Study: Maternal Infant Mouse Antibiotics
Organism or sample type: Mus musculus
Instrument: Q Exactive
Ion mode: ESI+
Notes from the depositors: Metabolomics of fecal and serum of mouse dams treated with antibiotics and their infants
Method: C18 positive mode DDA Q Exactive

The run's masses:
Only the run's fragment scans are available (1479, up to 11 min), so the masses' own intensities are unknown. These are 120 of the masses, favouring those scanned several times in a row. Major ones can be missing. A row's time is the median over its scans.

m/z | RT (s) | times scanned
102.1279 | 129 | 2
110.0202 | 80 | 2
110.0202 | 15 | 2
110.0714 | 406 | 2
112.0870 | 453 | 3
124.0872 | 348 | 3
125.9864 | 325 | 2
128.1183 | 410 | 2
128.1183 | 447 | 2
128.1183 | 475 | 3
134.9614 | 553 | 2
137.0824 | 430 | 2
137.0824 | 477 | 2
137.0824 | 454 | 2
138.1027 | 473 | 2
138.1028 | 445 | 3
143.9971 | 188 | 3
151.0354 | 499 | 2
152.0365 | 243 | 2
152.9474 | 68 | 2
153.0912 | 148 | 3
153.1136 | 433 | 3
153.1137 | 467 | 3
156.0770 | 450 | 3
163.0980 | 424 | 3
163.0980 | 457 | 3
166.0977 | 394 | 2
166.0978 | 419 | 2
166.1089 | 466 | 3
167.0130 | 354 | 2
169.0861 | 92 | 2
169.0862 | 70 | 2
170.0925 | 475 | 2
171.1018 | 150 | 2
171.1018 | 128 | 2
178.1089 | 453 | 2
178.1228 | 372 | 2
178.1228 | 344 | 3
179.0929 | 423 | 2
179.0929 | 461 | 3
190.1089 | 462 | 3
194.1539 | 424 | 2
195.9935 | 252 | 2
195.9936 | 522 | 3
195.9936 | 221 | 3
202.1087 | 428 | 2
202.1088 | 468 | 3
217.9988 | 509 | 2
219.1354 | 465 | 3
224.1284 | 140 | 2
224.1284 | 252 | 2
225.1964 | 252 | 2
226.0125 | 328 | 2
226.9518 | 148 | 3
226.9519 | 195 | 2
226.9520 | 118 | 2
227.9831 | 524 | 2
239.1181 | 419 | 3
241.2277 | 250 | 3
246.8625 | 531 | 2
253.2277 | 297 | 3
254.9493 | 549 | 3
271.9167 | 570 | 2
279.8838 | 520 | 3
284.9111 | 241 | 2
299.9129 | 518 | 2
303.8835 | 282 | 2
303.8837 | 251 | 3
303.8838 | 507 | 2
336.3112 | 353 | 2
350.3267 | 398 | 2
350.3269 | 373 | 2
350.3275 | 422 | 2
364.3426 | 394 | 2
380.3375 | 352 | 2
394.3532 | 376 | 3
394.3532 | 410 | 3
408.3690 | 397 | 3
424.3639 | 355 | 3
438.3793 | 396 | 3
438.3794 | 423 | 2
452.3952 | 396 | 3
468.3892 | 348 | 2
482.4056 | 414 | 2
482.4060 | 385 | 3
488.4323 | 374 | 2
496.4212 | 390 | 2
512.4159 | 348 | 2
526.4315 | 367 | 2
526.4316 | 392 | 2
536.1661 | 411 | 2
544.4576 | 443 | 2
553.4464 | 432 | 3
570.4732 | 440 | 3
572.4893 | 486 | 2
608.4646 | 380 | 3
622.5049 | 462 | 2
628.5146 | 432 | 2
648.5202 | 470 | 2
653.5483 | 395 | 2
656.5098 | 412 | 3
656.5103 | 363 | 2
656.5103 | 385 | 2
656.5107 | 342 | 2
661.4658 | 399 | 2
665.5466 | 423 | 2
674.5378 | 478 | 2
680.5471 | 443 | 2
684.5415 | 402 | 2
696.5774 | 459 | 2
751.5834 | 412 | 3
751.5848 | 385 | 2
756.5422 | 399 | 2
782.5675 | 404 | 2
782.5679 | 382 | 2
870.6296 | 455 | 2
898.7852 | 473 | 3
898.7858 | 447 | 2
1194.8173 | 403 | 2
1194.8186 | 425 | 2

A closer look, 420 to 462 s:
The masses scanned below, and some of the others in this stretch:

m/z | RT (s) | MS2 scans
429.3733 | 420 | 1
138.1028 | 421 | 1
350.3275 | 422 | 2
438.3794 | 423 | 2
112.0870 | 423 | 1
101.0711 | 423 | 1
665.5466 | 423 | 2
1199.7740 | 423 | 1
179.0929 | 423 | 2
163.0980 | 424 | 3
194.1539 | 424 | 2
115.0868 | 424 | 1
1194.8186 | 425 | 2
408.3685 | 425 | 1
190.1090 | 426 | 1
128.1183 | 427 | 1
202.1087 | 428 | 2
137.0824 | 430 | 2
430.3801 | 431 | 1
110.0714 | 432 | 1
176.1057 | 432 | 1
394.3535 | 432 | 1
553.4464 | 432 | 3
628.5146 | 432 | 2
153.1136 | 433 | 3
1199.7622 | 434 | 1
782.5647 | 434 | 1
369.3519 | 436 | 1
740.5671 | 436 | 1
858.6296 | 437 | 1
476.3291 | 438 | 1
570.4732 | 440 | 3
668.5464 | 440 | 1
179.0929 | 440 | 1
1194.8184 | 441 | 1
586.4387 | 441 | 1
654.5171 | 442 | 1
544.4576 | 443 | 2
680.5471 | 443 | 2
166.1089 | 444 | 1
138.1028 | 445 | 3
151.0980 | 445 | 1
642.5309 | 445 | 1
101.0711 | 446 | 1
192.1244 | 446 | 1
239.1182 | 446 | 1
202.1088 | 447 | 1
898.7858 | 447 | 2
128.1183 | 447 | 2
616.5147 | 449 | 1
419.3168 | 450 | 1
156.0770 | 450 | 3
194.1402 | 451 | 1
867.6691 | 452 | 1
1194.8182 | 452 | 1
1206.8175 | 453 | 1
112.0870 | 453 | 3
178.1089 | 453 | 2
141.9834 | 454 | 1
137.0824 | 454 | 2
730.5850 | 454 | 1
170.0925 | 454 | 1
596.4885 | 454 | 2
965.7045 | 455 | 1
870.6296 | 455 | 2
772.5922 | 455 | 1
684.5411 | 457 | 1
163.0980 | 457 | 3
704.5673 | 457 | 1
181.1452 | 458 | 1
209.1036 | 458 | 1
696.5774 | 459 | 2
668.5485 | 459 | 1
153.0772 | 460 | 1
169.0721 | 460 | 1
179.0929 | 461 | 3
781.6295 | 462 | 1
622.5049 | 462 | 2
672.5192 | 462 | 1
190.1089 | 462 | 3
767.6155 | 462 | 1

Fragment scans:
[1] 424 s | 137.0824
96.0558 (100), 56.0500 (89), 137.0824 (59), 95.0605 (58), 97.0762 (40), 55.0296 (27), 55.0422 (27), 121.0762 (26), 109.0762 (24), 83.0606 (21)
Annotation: Ion formula C6H9N4+; adduct and structure open.
Assigned peaks:
m/z 137.0824 C6H9N4+ precursor
m/z 97.0762 C5H9N2+ (loss of CN2)
m/z 96.0558 C4H6N3+ (loss of C2H3N)
m/z 95.0605 C5H7N2+ (loss of CH2N2)
m/z 83.0606 C4H7N2+ (loss of C2H2N2)
m/z 56.0500 C3H6N+ (loss of C3H3N3)
m/z 55.0296 C2H3N2+ (loss of C4H6N2)

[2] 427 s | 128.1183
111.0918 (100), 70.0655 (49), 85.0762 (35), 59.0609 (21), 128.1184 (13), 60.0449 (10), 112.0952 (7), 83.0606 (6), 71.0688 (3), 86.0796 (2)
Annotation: Ion formula C6H14N3+; adduct and structure open.
Assigned peaks:
m/z 128.1184 C6H14N3+ precursor
m/z 111.0918 C6H11N2+ (loss of NH3)
m/z 85.0762 C4H9N2+ (loss of C2H5N)
m/z 83.0606 C4H7N2+ (loss of C2H7N)
m/z 70.0655 C4H8N+ (loss of C2H6N2)
m/z 59.0609 C2H7N2+ (loss of C4H7N)
Chance of each structure for C6H13N3 [M+H]+:
10% 2-(2-methyl-4,5-dihydroimidazol-1-yl)ethanamine, CC1=NCCN1CCN
90% none of these

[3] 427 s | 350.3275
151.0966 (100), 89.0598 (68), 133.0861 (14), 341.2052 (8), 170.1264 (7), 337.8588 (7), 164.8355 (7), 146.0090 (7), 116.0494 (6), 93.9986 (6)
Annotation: Likely formula C19H40O4 ([M+NH4]+, ion C19H44NO4+).
Assigned peaks:
m/z 151.0966 C6H15O4+ (loss of C13H29N)
Chance of each structure for C19H40O4 [M+NH4]+:
50% 2-[2-(2-tridecoxyethoxy)ethoxy]ethanol, CCCCCCCCCCCCCOCCOCCOCCO
9% 2-[2-(2-tridecan-2-yloxyethoxy)ethoxy]ethanol, CCCCCCCCCCCC(C)OCCOCCOCCO
41% none of these

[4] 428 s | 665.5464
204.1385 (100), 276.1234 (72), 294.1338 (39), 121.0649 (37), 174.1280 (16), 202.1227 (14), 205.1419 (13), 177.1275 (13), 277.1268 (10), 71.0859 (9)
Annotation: Fragments with one fitting formula: 174.1280 C12H16N+, 121.0649 C8H9O+, 71.0859 C5H11+.

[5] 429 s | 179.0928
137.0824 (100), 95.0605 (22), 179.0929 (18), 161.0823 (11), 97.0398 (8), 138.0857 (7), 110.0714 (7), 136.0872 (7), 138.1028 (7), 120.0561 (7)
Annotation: Ion formula C8H11N4O+; adduct and structure open.
Assigned peaks:
m/z 179.0929 C8H11N4O+ precursor
m/z 161.0823 C8H9N4+ (loss of H2O)
m/z 137.0824 C6H9N4+ (loss of C2H2O)
m/z 136.0872 C7H10N3+ (loss of HNCO)
m/z 120.0561 C6H6N3+ (loss of C2H5NO)
m/z 110.0714 C5H8N3+ (loss of C3H3NO)
m/z 97.0398 C4H5N2O+ (loss of C4H6N2)
m/z 95.0605 C5H7N2+ (loss of C3H4N2O)

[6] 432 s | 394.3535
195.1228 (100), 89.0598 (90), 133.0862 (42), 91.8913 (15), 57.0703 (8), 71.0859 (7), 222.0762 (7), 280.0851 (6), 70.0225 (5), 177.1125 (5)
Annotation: Likely formula C21H44O5 ([M+NH4]+, ion C21H48NO5+).
Assigned peaks:
m/z 195.1228 C8H19O5+ (loss of C13H29N)
m/z 71.0859 C5H11+
m/z 57.0703 C4H9+
Chance of each structure for C21H44O5 [M+NH4]+:
13% 2-[2-[2-(2-tridecoxyethoxy)ethoxy]ethoxy]ethanol, CCCCCCCCCCCCCOCCOCCOCCOCCO
6% 2-[2-[2-(2-tridecan-7-yloxyethoxy)ethoxy]ethoxy]ethanol, CCCCCCC(CCCCCC)OCCOCCOCCOCCO
4% CCCCCCCCCCCC(C)OCCOCCOCCOCCO (in silico)
77% none of these

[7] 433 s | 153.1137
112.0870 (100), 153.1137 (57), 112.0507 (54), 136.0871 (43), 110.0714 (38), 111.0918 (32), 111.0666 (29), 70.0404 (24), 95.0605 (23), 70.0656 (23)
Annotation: Ion formula C7H13N4+; adduct and structure open.
Assigned peaks:
m/z 153.1137 C7H13N4+ precursor
m/z 136.0871 C7H10N3+ (loss of NH3)
m/z 112.0870 C5H10N3+ (loss of C2H3N)
m/z 111.0918 C6H11N2+ (loss of CH2N2)
m/z 111.0666 C4H7N4+ (loss of C3H6)
m/z 110.0714 C5H8N3+ (loss of C2H5N)
m/z 95.0605 C5H7N2+ (loss of C2H6N2)
m/z 70.0656 C4H8N+ (loss of C3H5N3)

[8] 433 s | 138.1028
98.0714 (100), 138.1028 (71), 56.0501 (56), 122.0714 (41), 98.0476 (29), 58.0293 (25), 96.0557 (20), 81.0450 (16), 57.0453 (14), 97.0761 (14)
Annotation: Ion formula C7H12N3+; adduct and structure open.
Assigned peaks:
m/z 138.1028 C7H12N3+ precursor
m/z 122.0714 C6H8N3+ (loss of CH4)
m/z 98.0714 C4H8N3+ (loss of C3H4)
m/z 97.0761 C5H9N2+ (loss of C2H3N)
m/z 96.0557 C4H6N3+ (loss of C3H6)
m/z 81.0450 C4H5N2+ (loss of C3H7N)
m/z 57.0453 C2H5N2+ (loss of C5H7N)
m/z 56.0501 C3H6N+ (loss of C4H6N2)

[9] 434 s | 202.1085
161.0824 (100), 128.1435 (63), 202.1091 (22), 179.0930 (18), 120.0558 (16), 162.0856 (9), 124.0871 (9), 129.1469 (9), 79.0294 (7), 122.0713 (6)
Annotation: Ion formula C10H12N5+; adduct and structure open.
Assigned peaks:
m/z 202.1091 C10H12N5+ precursor
m/z 161.0824 C8H9N4+ (loss of C2H3N)
m/z 124.0871 C6H10N3+ (loss of C4H2N2)
m/z 122.0713 C6H8N3+ (loss of C4H4N2)
m/z 120.0558 C6H6N3+ (loss of C4H6N2)
m/z 79.0294 C4H3N2+ (loss of C6H9N3)

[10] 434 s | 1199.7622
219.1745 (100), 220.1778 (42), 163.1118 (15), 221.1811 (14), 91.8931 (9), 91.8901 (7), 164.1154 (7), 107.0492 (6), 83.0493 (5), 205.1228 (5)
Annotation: Fragments with one fitting formula: 163.1118 C11H15O+, 107.0492 C7H7O+.

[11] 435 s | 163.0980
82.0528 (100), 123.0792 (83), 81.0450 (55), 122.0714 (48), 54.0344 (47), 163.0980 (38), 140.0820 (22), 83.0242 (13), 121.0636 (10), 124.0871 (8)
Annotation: Ion formula C8H11N4+; adduct and structure open.
Assigned peaks:
m/z 163.0980 C8H11N4+ precursor
m/z 124.0871 C6H10N3+ (loss of C2HN)
m/z 123.0792 C6H9N3+•
m/z 122.0714 C6H8N3+ (loss of C2H3N)
m/z 121.0636 C6H7N3+•
m/z 81.0450 C4H5N2+ (loss of C4H6N2)
m/z 54.0344 C3H4N+ (loss of C5H7N3)

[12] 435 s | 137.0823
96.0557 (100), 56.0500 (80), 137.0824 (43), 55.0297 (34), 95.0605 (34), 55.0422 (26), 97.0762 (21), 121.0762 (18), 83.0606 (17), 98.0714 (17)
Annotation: Ion formula C6H9N4+; adduct and structure open.
Assigned peaks:
m/z 137.0824 C6H9N4+ precursor
m/z 98.0714 C4H8N3+ (loss of C2HN)
m/z 97.0762 C5H9N2+ (loss of CN2)
m/z 96.0557 C4H6N3+ (loss of C2H3N)
m/z 95.0605 C5H7N2+ (loss of CH2N2)
m/z 83.0606 C4H7N2+ (loss of C2H2N2)
m/z 56.0500 C3H6N+ (loss of C3H3N3)
m/z 55.0297 C2H3N2+ (loss of C4H6N2)

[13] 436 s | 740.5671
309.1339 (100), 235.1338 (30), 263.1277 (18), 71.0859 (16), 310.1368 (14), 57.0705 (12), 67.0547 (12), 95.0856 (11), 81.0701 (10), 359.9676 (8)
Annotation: Formula candidates: C42H78NO9+ 0.72. Top candidate: [M+H]+ of C42H77NO9. Under C42H78NO9+: fragment formulas: 309.1339 C16H21O6+, 263.1277 C15H19O4+, 235.1338 C14H19O3+, 95.0856 C7H11+, 81.0701 C6H9+, 71.0859 C5H11+, 67.0547 C5H7+, 57.0705 C4H9+.

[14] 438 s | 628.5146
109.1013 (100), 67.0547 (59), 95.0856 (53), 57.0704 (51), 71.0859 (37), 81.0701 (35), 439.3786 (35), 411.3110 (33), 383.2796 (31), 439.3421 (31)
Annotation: Tentative composition C36H70NO7+.
Assigned peaks:
m/z 439.3786 C27H51O4+ (loss of C9H19NO3)
m/z 439.3421 C26H47O5+ (loss of C10H23NO2)
m/z 411.3110 C24H43O5+
m/z 383.2796 C22H39O5+
m/z 109.1013 C8H13+
m/z 95.0856 C7H11+
m/z 81.0701 C6H9+
m/z 71.0859 C5H11+
m/z 67.0547 C5H7+
m/z 57.0704 C4H9+

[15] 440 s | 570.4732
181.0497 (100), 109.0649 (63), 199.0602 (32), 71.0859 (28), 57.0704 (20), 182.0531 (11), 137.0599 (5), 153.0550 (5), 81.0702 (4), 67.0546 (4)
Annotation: Likely formula C33H60O6 ([M+NH4]+, ion C33H64NO6+).
Assigned peaks:
m/z 199.0602 C9H11O5+
m/z 181.0497 C9H9O4+
m/z 153.0550 C8H9O3+
m/z 137.0599 C8H9O2+
m/z 109.0649 C7H9O+
m/z 81.0702 C6H9+
m/z 71.0859 C5H11+
m/z 57.0704 C4H9+
Chance of each structure for C33H60O6 [M+NH4]+:
19% tris(2-ethylhexyl) cyclohexane-1,2,4-tricarboxylate, CCCCC(CC)COC(=O)C1CCC(C(=O)OCC(CC)CCCC)C(C(=O)OCC(CC)CCCC)C1
5% tris(2-ethylhexyl) cyclohexane-1,2,3-tricarboxylate, CCCCC(CC)COC(=O)C1CCCC(C(=O)OCC(CC)CCCC)C1C(=O)OCC(CC)CCCC
5% tris(2-ethylhexyl) cyclohexane-1,3,5-tricarboxylate, CCCCC(CC)COC(=O)C1CC(C(=O)OCC(CC)CCCC)CC(C(=O)OCC(CC)CCCC)C1
4% tris(6-methylheptyl) cyclohexane-1,2,4-tricarboxylate, CC(C)CCCCCOC(=O)C1CCC(C(=O)OCCCCCC(C)C)C(C(=O)OCCCCCC(C)C)C1
4% trioctyl cyclohexane-1,2,4-tricarboxylate, CCCCCCCCOC(=O)C1CCC(C(=O)OCCCCCCCC)C(C(=O)OCCCCCCCC)C1
63% none of these

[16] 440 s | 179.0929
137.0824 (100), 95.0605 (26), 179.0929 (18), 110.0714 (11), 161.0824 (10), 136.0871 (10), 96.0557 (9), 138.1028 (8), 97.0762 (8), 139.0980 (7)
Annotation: Ion formula C8H11N4O+; adduct and structure open.
Assigned peaks:
m/z 179.0929 C8H11N4O+ precursor
m/z 161.0824 C8H9N4+ (loss of H2O)
m/z 137.0824 C6H9N4+ (loss of C2H2O)
m/z 136.0871 C7H10N3+ (loss of HNCO)
m/z 110.0714 C5H8N3+ (loss of C3H3NO)
m/z 97.0762 C5H9N2+ (loss of C3H2N2O)
m/z 96.0557 C4H6N3+ (loss of C4H5NO)
m/z 95.0605 C5H7N2+ (loss of C3H4N2O)

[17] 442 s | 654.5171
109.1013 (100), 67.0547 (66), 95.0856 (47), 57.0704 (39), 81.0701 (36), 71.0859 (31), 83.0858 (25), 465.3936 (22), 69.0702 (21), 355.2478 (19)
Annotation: Fragments with one fitting formula: 109.1013 C8H13+, 95.0856 C7H11+, 83.0858 C6H11+, 81.0701 C6H9+, 71.0859 C5H11+, 69.0702 C5H9+, 67.0547 C5H7+, 57.0704 C4H9+.

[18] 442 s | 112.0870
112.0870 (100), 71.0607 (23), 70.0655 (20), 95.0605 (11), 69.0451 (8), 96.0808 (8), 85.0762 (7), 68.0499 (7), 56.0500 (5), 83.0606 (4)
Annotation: Ion formula C5H10N3+; adduct and structure open.
Assigned peaks:
m/z 112.0870 C5H10N3+ precursor
m/z 95.0605 C5H7N2+ (loss of NH3)
m/z 85.0762 C4H9N2+ (loss of HCN)
m/z 83.0606 C4H7N2+ (loss of CH3N)
m/z 71.0607 C3H7N2+ (loss of C2H3N)
m/z 70.0655 C4H8N+ (loss of CH2N2)
m/z 69.0451 C3H5N2+ (loss of C2H5N)
m/z 68.0499 C4H6N+ (loss of CH4N2)
m/z 56.0500 C3H6N+ (loss of C2H4N2)

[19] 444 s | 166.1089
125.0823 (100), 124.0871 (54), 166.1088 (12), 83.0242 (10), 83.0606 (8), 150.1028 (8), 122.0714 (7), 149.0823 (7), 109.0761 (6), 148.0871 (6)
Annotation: Ion formula C7H12N5+; adduct and structure open.
Assigned peaks:
m/z 166.1088 C7H12N5+ precursor
m/z 149.0823 C7H9N4+ (loss of NH3)
m/z 125.0823 C5H9N4+ (loss of C2H3N)
m/z 124.0871 C6H10N3+ (loss of CH2N2)
m/z 122.0714 C6H8N3+ (loss of CH4N2)
m/z 109.0761 C6H9N2+ (loss of CH3N3)
m/z 83.0606 C4H7N2+ (loss of C3H5N3)

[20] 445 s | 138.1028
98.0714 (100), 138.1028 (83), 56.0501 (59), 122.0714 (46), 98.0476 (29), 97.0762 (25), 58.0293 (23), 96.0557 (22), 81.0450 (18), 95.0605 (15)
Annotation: Ion formula C7H12N3+; adduct and structure open.
Assigned peaks:
m/z 138.1028 C7H12N3+ precursor
m/z 122.0714 C6H8N3+ (loss of CH4)
m/z 98.0714 C4H8N3+ (loss of C3H4)
m/z 97.0762 C5H9N2+ (loss of C2H3N)
m/z 96.0557 C4H6N3+ (loss of C3H6)
m/z 95.0605 C5H7N2+ (loss of C2H5N)
m/z 81.0450 C4H5N2+ (loss of C3H7N)
m/z 56.0501 C3H6N+ (loss of C4H6N2)

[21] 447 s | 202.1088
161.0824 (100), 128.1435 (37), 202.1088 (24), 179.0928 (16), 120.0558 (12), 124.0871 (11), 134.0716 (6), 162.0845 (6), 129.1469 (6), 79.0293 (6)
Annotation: Ion formula C10H12N5+; adduct and structure open.
Assigned peaks:
m/z 202.1088 C10H12N5+ precursor
m/z 161.0824 C8H9N4+ (loss of C2H3N)
m/z 134.0716 C7H8N3+ (loss of C3H4N2)
m/z 124.0871 C6H10N3+ (loss of C4H2N2)
m/z 120.0558 C6H6N3+ (loss of C4H6N2)
m/z 79.0293 C4H3N2+ (loss of C6H9N3)

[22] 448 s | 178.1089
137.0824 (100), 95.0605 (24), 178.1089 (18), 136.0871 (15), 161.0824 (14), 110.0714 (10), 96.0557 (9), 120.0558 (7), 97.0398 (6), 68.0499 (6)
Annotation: Ion formula C8H12N5+; adduct and structure open.
Assigned peaks:
m/z 178.1089 C8H12N5+ precursor
m/z 161.0824 C8H9N4+ (loss of NH3)
m/z 137.0824 C6H9N4+ (loss of C2H3N)
m/z 136.0871 C7H10N3+ (loss of CH2N2)
m/z 120.0558 C6H6N3+ (loss of C2H6N2)
m/z 110.0714 C5H8N3+ (loss of C3H4N2)
m/z 96.0557 C4H6N3+ (loss of C4H6N2)
m/z 95.0605 C5H7N2+ (loss of C3H5N3)
m/z 68.0499 C4H6N+ (loss of C4H6N4)

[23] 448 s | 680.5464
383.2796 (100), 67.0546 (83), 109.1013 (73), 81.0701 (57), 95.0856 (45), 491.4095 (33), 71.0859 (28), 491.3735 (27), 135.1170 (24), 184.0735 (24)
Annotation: Tentative composition C40H74NO7+.
Assigned peaks:
m/z 491.4095 C31H55O4+ (loss of C9H19NO3)
m/z 491.3735 C30H51O5+ (loss of C10H23NO2)
m/z 383.2796 C22H39O5+
m/z 135.1170 C10H15+
m/z 109.1013 C8H13+
m/z 95.0856 C7H11+
m/z 81.0701 C6H9+
m/z 71.0859 C5H11+
m/z 67.0546 C5H7+

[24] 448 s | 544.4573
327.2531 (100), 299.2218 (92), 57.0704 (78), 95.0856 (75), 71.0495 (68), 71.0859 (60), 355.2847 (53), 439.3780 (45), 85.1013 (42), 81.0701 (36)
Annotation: Likely formula C31H58O6 ([M+NH4]+, ion C31H62NO6+).
Assigned peaks:
m/z 439.3780 C27H51O4+ (loss of C4H11NO2)
m/z 355.2847 C21H39O4+ (loss of C10H23NO2)
m/z 327.2531 C19H35O4+
m/z 299.2218 C17H31O4+
m/z 95.0856 C7H11+
m/z 85.1013 C6H13+
m/z 81.0701 C6H9+
m/z 71.0859 C5H11+
m/z 71.0495 C4H7O+
m/z 57.0704 C4H9+

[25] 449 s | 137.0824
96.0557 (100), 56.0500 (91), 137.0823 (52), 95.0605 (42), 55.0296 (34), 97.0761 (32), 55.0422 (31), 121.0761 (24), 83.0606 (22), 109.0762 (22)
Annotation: Ion formula C6H9N4+; adduct and structure open.
Assigned peaks:
m/z 137.0823 C6H9N4+ precursor
m/z 97.0761 C5H9N2+ (loss of CN2)
m/z 96.0557 C4H6N3+ (loss of C2H3N)
m/z 95.0605 C5H7N2+ (loss of CH2N2)
m/z 83.0606 C4H7N2+ (loss of C2H2N2)
m/z 56.0500 C3H6N+ (loss of C3H3N3)
m/z 55.0296 C2H3N2+ (loss of C4H6N2)

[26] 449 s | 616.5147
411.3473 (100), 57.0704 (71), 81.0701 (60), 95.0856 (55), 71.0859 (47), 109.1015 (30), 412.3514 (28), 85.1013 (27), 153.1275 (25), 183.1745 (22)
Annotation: Tentative composition C35H70NO7+.
Assigned peaks:
m/z 411.3473 C25H47O4+
m/z 183.1745 C12H23O+
m/z 153.1275 C10H17O+
m/z 109.1015 C8H13+
m/z 95.0856 C7H11+
m/z 85.1013 C6H13+
m/z 81.0701 C6H9+
m/z 71.0859 C5H11+
m/z 57.0704 C4H9+

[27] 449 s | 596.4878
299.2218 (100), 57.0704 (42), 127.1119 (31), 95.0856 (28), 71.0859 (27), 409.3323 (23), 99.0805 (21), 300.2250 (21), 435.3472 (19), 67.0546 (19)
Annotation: [M+NH4]+ of TG 32:2, C35H62O6 (rule-based lipid annotation).
Assigned peaks:
m/z 435.3472 C27H47O4+ (loss of C8H19NO2)
m/z 409.3323 C25H45O4+ (loss of C10H21NO2)
m/z 299.2218 C17H31O4+
m/z 127.1119 C8H15O+
m/z 99.0805 C6H11O+
m/z 95.0856 C7H11+
m/z 71.0859 C5H11+
m/z 67.0546 C5H7+
m/z 57.0704 C4H9+

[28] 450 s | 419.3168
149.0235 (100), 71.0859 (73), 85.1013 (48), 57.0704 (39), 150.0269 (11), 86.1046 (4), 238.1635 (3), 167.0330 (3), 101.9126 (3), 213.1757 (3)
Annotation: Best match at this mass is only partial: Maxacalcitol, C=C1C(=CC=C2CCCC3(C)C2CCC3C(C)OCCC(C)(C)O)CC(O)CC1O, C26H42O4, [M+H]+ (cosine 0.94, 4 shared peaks). Formula candidates: C26H43O4+ 0.74. Top candidate: [M+H]+ of C26H42O4. Under C26H43O4+: fragments: 149.0235 C8H5O3+, 85.1013 C6H13+, 71.0859 C5H11+, 57.0704 C4H9+.

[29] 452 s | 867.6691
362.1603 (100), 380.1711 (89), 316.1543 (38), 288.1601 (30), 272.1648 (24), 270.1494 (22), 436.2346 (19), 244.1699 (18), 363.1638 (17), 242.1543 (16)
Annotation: No confident match or formula.

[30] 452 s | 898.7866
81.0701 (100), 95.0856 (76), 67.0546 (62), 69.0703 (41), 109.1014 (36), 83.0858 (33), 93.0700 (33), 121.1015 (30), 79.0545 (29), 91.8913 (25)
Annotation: Likely formula C57H100O6 ([M+NH4]+, ion C57H104NO6+).
Assigned peaks:
m/z 121.1015 C9H13+
m/z 109.1014 C8H13+
m/z 95.0856 C7H11+
m/z 93.0700 C7H9+
m/z 83.0858 C6H11+
m/z 81.0701 C6H9+
m/z 79.0545 C6H7+
m/z 69.0703 C5H9+
m/z 67.0546 C5H7+

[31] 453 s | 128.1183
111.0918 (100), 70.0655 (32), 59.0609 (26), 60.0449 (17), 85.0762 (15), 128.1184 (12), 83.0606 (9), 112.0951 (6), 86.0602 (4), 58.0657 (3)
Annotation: Ion formula C6H14N3+; adduct and structure open.
Assigned peaks:
m/z 128.1184 C6H14N3+ precursor
m/z 111.0918 C6H11N2+ (loss of NH3)
m/z 85.0762 C4H9N2+ (loss of C2H5N)
m/z 83.0606 C4H7N2+ (loss of C2H7N)
m/z 70.0655 C4H8N+ (loss of C2H6N2)
m/z 59.0609 C2H7N2+ (loss of C4H7N)
Chance of each structure for C6H13N3 [M+H]+:
10% 2-(2-methyl-4,5-dihydroimidazol-1-yl)ethanamine, CC1=NCCN1CCN
90% none of these

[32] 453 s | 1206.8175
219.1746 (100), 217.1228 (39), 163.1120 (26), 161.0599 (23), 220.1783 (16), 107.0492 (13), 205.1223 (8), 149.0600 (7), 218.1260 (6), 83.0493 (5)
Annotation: Fragments with one fitting formula: 163.1120 C11H15O+, 107.0492 C7H7O+.

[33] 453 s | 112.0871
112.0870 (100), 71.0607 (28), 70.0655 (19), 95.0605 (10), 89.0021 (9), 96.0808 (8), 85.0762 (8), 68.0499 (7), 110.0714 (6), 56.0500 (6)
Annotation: Ion formula C5H10N3+; adduct and structure open.
Assigned peaks:
m/z 112.0870 C5H10N3+ precursor
m/z 95.0605 C5H7N2+ (loss of NH3)
m/z 85.0762 C4H9N2+ (loss of HCN)
m/z 71.0607 C3H7N2+ (loss of C2H3N)
m/z 70.0655 C4H8N+ (loss of CH2N2)
m/z 68.0499 C4H6N+ (loss of CH4N2)
m/z 56.0500 C3H6N+ (loss of C2H4N2)

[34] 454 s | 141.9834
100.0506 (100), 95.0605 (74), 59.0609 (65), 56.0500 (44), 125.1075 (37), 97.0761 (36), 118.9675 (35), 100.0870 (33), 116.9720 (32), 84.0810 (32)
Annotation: Unknown.

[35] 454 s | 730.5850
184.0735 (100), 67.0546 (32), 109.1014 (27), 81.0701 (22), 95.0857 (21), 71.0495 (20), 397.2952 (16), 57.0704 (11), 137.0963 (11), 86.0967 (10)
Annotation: Fragments with one fitting formula: 137.0963 C9H13O+, 109.1014 C8H13+, 95.0857 C7H11+, 86.0967 C5H12N+, 81.0701 C6H9+, 71.0495 C4H7O+, 67.0546 C5H7+, 57.0704 C4H9+.

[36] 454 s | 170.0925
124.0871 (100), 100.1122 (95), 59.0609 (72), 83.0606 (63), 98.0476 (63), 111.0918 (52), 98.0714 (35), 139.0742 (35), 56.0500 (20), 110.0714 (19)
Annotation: Likely formula C7H11N3O2 ([M+H]+, ion C7H12N3O2+).
Assigned peaks:
m/z 139.0742 C6H9N3O+•
m/z 124.0871 C6H10N3+ (loss of CH2O2)
m/z 111.0918 C6H11N2+ (loss of CHNO2)
m/z 110.0714 C5H8N3+ (loss of C2H4O2)
m/z 98.0714 C4H8N3+ (loss of C3H4O2)
m/z 83.0606 C4H7N2+ (loss of C3H5NO2)
m/z 59.0609 C2H7N2+ (loss of C5H5NO2)
m/z 56.0500 C3H6N+ (loss of C4H6N2O2)

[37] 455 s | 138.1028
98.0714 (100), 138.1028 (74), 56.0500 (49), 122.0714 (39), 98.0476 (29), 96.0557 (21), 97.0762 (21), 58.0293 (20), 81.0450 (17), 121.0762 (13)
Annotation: Ion formula C7H12N3+; adduct and structure open.
Assigned peaks:
m/z 138.1028 C7H12N3+ precursor
m/z 122.0714 C6H8N3+ (loss of CH4)
m/z 121.0762 C7H9N2+ (loss of NH3)
m/z 98.0714 C4H8N3+ (loss of C3H4)
m/z 97.0762 C5H9N2+ (loss of C2H3N)
m/z 96.0557 C4H6N3+ (loss of C3H6)
m/z 81.0450 C4H5N2+ (loss of C3H7N)
m/z 56.0500 C3H6N+ (loss of C4H6N2)

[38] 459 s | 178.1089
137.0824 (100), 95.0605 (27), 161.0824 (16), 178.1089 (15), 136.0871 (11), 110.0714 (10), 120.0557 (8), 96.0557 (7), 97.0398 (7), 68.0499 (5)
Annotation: Ion formula C8H12N5+; adduct and structure open.
Assigned peaks:
m/z 178.1089 C8H12N5+ precursor
m/z 161.0824 C8H9N4+ (loss of NH3)
m/z 137.0824 C6H9N4+ (loss of C2H3N)
m/z 136.0871 C7H10N3+ (loss of CH2N2)
m/z 120.0557 C6H6N3+ (loss of C2H6N2)
m/z 110.0714 C5H8N3+ (loss of C3H4N2)
m/z 96.0557 C4H6N3+ (loss of C4H6N2)
m/z 95.0605 C5H7N2+ (loss of C3H5N3)
m/z 68.0499 C4H6N+ (loss of C4H6N4)

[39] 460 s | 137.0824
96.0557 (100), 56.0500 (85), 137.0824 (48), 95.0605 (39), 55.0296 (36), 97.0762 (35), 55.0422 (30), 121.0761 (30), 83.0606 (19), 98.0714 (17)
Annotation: Ion formula C6H9N4+; adduct and structure open.
Assigned peaks:
m/z 137.0824 C6H9N4+ precursor
m/z 98.0714 C4H8N3+ (loss of C2HN)
m/z 97.0762 C5H9N2+ (loss of CN2)
m/z 96.0557 C4H6N3+ (loss of C2H3N)
m/z 95.0605 C5H7N2+ (loss of CH2N2)
m/z 83.0606 C4H7N2+ (loss of C2H2N2)
m/z 56.0500 C3H6N+ (loss of C3H3N3)
m/z 55.0296 C2H3N2+ (loss of C4H6N2)

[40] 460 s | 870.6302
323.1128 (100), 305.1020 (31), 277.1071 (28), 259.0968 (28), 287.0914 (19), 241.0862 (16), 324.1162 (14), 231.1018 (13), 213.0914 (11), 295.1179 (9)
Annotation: No annotation.

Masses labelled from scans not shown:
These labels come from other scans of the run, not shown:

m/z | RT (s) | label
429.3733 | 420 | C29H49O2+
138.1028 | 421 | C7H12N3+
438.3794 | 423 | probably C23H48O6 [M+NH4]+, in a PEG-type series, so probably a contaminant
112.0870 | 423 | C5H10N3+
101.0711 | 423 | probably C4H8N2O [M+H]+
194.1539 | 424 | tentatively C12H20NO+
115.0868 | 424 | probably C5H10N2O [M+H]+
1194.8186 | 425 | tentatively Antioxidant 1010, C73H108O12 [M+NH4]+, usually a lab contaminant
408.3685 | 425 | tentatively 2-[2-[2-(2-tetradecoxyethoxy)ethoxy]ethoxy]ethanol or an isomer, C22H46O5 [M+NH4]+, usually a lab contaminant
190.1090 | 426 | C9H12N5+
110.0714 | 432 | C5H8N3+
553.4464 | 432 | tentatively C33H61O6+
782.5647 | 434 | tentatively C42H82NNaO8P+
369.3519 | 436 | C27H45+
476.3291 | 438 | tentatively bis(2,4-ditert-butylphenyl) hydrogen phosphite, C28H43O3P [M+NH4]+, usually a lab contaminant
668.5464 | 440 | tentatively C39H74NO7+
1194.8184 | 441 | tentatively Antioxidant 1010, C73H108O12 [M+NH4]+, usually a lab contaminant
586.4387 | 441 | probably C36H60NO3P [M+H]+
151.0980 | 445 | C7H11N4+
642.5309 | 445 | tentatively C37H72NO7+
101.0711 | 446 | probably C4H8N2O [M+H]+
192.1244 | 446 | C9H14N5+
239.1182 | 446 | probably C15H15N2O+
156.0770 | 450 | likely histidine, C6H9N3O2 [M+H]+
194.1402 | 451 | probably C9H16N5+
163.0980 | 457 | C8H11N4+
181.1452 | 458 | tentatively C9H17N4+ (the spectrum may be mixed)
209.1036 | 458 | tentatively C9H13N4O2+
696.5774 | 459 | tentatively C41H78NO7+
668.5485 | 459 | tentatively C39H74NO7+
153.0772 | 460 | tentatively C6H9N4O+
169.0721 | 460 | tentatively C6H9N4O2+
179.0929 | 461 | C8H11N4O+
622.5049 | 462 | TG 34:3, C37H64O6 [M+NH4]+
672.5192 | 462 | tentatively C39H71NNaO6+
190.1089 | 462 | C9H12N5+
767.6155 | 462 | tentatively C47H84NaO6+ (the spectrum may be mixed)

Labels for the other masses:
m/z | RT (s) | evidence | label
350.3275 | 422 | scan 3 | probably C19H40O4 [M+NH4]+, in a PEG-type series, so probably a contaminant
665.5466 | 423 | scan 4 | unlabelled
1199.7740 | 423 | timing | probably [M+Na]+ of the molecule that gives 1194.8186 (tentatively Antioxidant 1010), usually a lab contaminant
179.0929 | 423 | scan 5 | C8H11N4O+
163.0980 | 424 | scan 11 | C8H11N4+
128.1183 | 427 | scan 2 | C6H14N3+
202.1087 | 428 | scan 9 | C10H12N5+
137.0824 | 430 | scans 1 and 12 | C6H9N4+
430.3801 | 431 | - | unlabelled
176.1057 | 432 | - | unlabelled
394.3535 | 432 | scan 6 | probably C21H44O5 [M+NH4]+, in a PEG-type series, so probably a contaminant
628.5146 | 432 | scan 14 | tentatively C36H70NO7+
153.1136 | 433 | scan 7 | C7H13N4+
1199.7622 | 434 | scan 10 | unlabelled
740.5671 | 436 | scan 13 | unlabelled
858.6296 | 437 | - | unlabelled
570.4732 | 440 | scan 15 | probably C33H60O6 [M+NH4]+
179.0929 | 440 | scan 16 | C8H11N4O+
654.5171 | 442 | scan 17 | unlabelled
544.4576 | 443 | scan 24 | probably C31H58O6 [M+NH4]+
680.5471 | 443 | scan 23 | tentatively C40H74NO7+
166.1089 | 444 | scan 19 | C7H12N5+
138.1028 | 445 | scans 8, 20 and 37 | C7H12N3+
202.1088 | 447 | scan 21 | C10H12N5+
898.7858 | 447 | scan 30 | probably C57H100O6 [M+NH4]+
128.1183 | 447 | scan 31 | C6H14N3+
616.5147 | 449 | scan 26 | tentatively C35H70NO7+
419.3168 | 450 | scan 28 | unlabelled
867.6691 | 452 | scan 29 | unlabelled
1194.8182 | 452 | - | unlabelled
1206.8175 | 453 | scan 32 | unlabelled
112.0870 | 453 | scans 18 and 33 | C5H10N3+
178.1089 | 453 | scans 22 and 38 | C8H12N5+
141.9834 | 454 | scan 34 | unlabelled
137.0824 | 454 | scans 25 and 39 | C6H9N4+
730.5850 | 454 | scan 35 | unlabelled
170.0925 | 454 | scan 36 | probably C7H11N3O2 [M+H]+
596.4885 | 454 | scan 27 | TG 32:2, C35H62O6 [M+NH4]+
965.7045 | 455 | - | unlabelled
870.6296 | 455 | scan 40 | unlabelled
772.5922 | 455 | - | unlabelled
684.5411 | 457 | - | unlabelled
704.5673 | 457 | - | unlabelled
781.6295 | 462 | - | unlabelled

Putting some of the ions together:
- At 425 s, 2 masses probably come from one molecule, tentatively Antioxidant 1010 (C73H108O12), usually a lab contaminant: 1194.8186 [M+NH4]+ and 1199.7740 [M+Na]+.